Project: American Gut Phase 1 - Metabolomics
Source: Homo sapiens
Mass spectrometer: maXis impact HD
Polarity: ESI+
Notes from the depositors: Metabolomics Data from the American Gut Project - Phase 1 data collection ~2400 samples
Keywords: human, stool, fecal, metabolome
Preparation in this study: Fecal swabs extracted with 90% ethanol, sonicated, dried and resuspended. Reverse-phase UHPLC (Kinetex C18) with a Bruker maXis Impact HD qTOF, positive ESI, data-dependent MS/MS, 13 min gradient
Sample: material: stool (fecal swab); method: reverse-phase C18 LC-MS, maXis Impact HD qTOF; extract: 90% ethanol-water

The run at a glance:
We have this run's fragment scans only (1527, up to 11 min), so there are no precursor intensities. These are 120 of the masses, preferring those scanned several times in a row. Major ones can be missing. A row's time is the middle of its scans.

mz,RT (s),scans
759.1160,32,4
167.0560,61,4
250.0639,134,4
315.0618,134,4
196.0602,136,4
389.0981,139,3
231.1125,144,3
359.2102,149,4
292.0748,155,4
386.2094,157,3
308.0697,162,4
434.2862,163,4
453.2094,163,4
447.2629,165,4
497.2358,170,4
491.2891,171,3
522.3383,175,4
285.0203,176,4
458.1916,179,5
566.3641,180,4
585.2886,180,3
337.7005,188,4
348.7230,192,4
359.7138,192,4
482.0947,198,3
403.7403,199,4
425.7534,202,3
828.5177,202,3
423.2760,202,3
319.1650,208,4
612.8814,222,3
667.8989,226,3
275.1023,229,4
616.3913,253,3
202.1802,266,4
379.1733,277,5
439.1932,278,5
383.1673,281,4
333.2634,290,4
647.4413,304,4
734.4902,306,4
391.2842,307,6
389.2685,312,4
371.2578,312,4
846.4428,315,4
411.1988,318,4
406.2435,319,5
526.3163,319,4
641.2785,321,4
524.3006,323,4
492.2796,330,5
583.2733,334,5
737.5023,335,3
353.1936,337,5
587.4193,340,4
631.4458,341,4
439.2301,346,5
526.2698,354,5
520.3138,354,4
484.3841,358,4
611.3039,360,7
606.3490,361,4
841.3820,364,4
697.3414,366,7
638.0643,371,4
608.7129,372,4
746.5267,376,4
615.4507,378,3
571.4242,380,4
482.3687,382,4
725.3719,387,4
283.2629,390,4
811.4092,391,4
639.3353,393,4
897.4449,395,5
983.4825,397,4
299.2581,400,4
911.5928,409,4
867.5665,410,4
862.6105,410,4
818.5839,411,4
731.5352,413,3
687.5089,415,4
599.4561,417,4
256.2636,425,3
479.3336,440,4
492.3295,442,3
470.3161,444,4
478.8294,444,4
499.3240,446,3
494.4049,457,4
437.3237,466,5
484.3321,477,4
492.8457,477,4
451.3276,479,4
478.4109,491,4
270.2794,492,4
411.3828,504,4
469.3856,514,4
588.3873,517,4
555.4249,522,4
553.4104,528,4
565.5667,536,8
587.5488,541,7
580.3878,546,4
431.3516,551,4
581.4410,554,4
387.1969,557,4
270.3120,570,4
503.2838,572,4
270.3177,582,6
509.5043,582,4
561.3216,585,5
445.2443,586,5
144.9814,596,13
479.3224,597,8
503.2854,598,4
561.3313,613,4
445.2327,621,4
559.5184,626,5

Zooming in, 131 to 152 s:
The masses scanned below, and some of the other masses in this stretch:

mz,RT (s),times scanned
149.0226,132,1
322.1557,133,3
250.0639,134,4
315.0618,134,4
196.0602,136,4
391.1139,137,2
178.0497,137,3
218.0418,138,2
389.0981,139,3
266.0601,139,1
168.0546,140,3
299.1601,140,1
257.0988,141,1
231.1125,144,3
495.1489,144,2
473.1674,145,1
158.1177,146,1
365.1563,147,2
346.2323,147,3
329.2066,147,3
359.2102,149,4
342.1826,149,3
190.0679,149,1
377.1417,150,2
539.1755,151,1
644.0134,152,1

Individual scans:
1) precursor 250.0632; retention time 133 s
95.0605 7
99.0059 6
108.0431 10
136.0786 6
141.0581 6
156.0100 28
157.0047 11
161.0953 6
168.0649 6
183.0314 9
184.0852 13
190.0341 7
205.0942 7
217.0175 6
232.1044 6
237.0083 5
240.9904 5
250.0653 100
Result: Tentative composition C11H12N3O2S+.

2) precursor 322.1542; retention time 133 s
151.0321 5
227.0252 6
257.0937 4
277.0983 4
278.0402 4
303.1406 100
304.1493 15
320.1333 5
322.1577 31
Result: Tentative composition C19H20N3O2+. A better scan would help confirm this.

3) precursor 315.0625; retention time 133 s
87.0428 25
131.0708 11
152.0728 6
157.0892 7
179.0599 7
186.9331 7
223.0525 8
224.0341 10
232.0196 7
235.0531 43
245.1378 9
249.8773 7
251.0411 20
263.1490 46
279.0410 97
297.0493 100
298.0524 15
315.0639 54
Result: Mass differences fit 2 H2O to 279.0410. Fragments with one fitting formula: 131.0708 C6H11O3+. No confident formula. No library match.

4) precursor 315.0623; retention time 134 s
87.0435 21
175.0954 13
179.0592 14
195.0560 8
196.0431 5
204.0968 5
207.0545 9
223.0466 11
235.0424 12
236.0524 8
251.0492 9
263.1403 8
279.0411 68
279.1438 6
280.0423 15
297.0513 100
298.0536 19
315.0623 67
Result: Mass differences fit H2O to 297.0513, 2 H2O to 279.0411. C15H11N2O6+; most likely C15H10N2O6 as [M+H]+. No structure assigned. A better scan would help confirm this. Confidence 0.85.

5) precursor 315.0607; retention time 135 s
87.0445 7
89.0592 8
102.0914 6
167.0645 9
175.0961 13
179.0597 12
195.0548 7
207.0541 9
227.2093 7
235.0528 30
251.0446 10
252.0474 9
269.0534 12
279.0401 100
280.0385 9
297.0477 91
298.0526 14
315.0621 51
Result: Mass differences fit 2 H2O to 279.0401. The ion is C15H11N2O6+. A better scan would help confirm this.

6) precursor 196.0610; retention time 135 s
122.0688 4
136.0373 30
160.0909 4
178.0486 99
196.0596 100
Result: Likely N-Acetyl Mesalazine, CC(=O)Nc1ccc(O)c(C(=O)O)c1 (C9H9NO4, [M+H]+). A better scan would help confirm this. Confidence 0.80.
Structure candidates for C9H9NO4 [M+H]+, most likely first: N-Acetyl Mesalazine, CC(=O)Nc1ccc(O)c(C(=O)O)c1, p=0.80; other, p=0.20

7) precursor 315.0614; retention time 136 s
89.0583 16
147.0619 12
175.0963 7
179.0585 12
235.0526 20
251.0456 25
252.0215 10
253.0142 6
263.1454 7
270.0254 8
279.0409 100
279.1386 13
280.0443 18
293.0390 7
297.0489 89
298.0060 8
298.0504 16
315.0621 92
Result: Mass differences fit 2 H2O to 279.0409, CH2O2 + H2O to 251.0456. C15H11N2O6+; most likely C15H10N2O6 as [M+H]+. No structure assigned. A better scan would help confirm this. Confidence 0.85.

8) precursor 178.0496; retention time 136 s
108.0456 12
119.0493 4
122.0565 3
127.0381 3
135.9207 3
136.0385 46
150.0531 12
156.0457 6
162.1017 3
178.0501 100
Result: Comes out with scan 6, and the two masses fit one molecule, C9H9NO4, as [M+H]+ there and [M+H-H2O]+ here. The ion is then C9H8NO3+.

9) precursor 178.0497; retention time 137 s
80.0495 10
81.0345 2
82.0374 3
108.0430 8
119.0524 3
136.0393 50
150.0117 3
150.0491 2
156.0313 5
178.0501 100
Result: Appears at about the same time as scan 6, and together they fit one molecule, C9H9NO4, as [M+H]+ there and [M+H-H2O]+ here. That would make the ion C9H8NO3+.

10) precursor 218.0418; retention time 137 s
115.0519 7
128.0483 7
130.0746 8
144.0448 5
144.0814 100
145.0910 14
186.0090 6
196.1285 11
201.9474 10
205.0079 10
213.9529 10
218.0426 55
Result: Elutes with scan 6, and the two masses fit one molecule, C9H9NO4, as [M+H]+ there and [M+Na]+ here. The ion is then C9H9NNaO4+.

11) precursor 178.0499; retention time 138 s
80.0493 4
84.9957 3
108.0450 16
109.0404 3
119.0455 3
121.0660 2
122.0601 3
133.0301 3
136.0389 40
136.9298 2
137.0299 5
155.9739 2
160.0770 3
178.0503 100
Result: Appears at about the same time as scan 6, and the two masses fit one molecule, C9H9NO4, as [M+H]+ there and [M+H-H2O]+ here. Mass differences fit C2H2O to 136.0389. Likely N-Acetyl Mesalazine, CC(=O)Nc1ccc(O)c(C(=O)O)c1 (C9H9NO4, [M+H-H2O]+). A better scan would help confirm this. Confidence 0.86.
Structure candidates for C9H9NO4 [M+H-H2O]+, most likely first: N-Acetyl Mesalazine, CC(=O)Nc1ccc(O)c(C(=O)O)c1, p=0.86; other, p=0.14

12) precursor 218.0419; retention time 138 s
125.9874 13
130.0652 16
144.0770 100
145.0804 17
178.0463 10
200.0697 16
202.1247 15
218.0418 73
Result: Appears at about the same time as scan 6, and the two masses fit one molecule, C9H9NO4, as [M+H]+ there and [M+Na]+ here. The ion is then C9H9NNaO4+.

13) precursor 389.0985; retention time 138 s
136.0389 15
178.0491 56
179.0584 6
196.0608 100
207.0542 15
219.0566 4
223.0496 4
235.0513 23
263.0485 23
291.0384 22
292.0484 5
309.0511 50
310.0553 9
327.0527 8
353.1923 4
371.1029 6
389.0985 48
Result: Fragment formulas: 309.0511 C16H9N2O5+, 196.0608 C9H10NO4+, 178.0491 C9H8NO3+, 136.0389 C7H6NO2+. Tentative composition C18H17N2O8+. Confidence 0.58.

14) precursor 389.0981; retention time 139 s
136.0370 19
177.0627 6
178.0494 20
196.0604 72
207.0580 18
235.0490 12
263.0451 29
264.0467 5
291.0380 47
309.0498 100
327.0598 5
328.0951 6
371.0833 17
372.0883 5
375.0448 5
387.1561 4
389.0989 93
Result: Fragments: 309.0498 C16H9N2O5+, 196.0604 C9H10NO4+. C18H17N2O8+; most likely C18H16N2O8 as [M+H]+. No structure assigned. Confidence 0.74.

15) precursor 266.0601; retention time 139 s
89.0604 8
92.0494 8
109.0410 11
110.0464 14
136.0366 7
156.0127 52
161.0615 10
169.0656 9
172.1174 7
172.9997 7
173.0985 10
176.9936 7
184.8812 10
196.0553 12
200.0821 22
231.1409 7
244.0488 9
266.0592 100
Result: Tentative composition C11H12N3O3S+.

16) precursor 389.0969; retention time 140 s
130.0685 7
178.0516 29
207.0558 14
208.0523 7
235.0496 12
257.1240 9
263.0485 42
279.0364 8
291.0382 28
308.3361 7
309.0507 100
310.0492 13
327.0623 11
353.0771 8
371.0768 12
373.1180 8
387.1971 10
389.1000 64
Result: C18H17N2O8+; most likely C18H16N2O8 as [M+H]+. No structure assigned. A better scan would help confirm this. Confidence 0.71.

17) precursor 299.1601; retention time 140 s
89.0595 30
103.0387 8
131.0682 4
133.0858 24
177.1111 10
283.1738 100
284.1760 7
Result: Fragments with one fitting formula: 103.0387 C4H7O3+, 89.0595 C4H9O2+. No confident formula. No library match.

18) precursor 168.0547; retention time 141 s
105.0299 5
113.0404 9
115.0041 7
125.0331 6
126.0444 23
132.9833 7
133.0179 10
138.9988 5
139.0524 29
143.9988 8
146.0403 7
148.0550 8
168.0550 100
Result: Mass differences fit H2O + NH3 to 133.0179, C2H2O to 126.0444. No confident formula. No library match.

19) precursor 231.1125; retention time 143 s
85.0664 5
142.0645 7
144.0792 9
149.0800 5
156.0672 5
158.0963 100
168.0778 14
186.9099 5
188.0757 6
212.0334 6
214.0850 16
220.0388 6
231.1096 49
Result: Mass differences fit NH3 to 214.0850. Tentatively Tetrahydroharman-3-carboxylic acid, CC1NC(C(=O)O)Cc2c1[nH]c1ccccc21 or a related isomer (C13H14N2O2, [M+H]+). A better scan would help confirm this. Confidence 0.55.
Structure candidates for C13H14N2O2 [M+H]+, most likely first: Tetrahydroharman-3-carboxylic acid, CC1NC(C(=O)O)Cc2c1[nH]c1ccccc21, p=0.46; CC1NC(=O)C(O)Cc2c1[nH]c1ccccc21, p=0.03; other, p=0.51

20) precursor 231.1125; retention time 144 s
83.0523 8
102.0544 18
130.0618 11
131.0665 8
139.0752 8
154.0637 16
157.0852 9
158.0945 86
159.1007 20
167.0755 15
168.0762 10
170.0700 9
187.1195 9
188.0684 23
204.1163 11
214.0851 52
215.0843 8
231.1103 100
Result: Mass differences fit NH3 to 214.0851. No confident formula. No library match.

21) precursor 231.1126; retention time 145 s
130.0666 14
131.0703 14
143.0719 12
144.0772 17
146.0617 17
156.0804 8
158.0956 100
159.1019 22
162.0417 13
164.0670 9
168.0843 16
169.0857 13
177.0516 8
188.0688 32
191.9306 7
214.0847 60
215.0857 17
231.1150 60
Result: Mass differences fit NH3 to 214.0847. Fragments with one fitting formula: 158.0956 C11H12N+, 156.0804 C11H10N+. No confident formula. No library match.

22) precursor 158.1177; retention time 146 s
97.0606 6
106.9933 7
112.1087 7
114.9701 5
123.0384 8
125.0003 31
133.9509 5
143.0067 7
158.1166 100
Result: Tentative composition C8H16NO2+.

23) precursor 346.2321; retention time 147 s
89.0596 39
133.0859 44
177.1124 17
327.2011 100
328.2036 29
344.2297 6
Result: Fragments with one fitting formula: 133.0859 C6H13O3+, 89.0596 C4H9O2+. No confident formula. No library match.

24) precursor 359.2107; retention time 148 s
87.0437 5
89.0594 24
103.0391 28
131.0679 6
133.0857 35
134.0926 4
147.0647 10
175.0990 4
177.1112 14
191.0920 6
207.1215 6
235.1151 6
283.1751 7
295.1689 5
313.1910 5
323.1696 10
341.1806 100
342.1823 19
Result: Reads as magnesium adduct ion (MgC17H35O4S+). Confidence 0.81.

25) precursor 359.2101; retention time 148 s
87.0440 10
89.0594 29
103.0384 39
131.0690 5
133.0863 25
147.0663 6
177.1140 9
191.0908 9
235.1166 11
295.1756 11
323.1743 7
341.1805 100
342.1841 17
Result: Reads as magnesium adduct ion (MgC17H35O4S+). Confidence 0.81.

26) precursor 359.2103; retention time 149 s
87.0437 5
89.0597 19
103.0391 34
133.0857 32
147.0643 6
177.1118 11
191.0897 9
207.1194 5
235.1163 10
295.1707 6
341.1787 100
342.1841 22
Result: Reads as magnesium adduct ion (MgC17H35O4S+). Confidence 0.81.

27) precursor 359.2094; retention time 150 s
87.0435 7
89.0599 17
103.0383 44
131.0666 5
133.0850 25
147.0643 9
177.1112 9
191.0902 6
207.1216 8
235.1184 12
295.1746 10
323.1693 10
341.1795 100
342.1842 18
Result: Reads as magnesium adduct ion (MgC17H35O4S+). Confidence 0.81.

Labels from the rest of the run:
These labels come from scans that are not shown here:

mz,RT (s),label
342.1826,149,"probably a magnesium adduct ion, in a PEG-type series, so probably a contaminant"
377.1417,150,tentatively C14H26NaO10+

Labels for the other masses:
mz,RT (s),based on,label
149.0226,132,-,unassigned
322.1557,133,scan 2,tentatively C19H20N3O2+
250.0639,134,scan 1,tentatively C11H12N3O2S+
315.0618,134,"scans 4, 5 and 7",probably C15H10N2O6 [M+H]+
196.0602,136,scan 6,"likely N-Acetyl Mesalazine, C9H9NO4 [M+H]+"
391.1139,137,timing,probably [2M+H]+ of the molecule that gives 196.0602 (likely N-Acetyl Mesalazine)
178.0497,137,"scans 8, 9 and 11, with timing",probably [M+H-H2O]+ of the molecule that gives 196.0602 (likely N-Acetyl Mesalazine)
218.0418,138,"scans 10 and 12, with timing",probably [M+Na]+ of the molecule that gives 196.0602 (likely N-Acetyl Mesalazine)
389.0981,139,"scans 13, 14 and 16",probably C18H16N2O8 [M+H]+
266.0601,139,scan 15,tentatively C11H12N3O3S+
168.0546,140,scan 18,unassigned
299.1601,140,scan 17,unassigned
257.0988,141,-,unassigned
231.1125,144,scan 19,"tentatively Tetrahydroharman-3-carboxylic acid or an isomer, C13H14N2O2 [M+H]+"
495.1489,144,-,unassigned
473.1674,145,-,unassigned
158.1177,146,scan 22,tentatively C8H16NO2+
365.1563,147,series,"probably a PEG-type polymer or detergent, one of a series 44.026 Da apart in neutral mass"
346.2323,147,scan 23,unassigned
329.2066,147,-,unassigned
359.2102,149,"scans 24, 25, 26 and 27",probably a magnesium adduct ion
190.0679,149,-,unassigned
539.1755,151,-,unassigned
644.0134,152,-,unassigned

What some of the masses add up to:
- At 136 s, 4 masses probably come from one molecule, likely N-Acetyl Mesalazine (C9H9NO4): 196.0602 [M+H]+, 218.0418 [M+Na]+, 178.0497 [M+H-H2O]+ and 391.1139 [2M+H]+.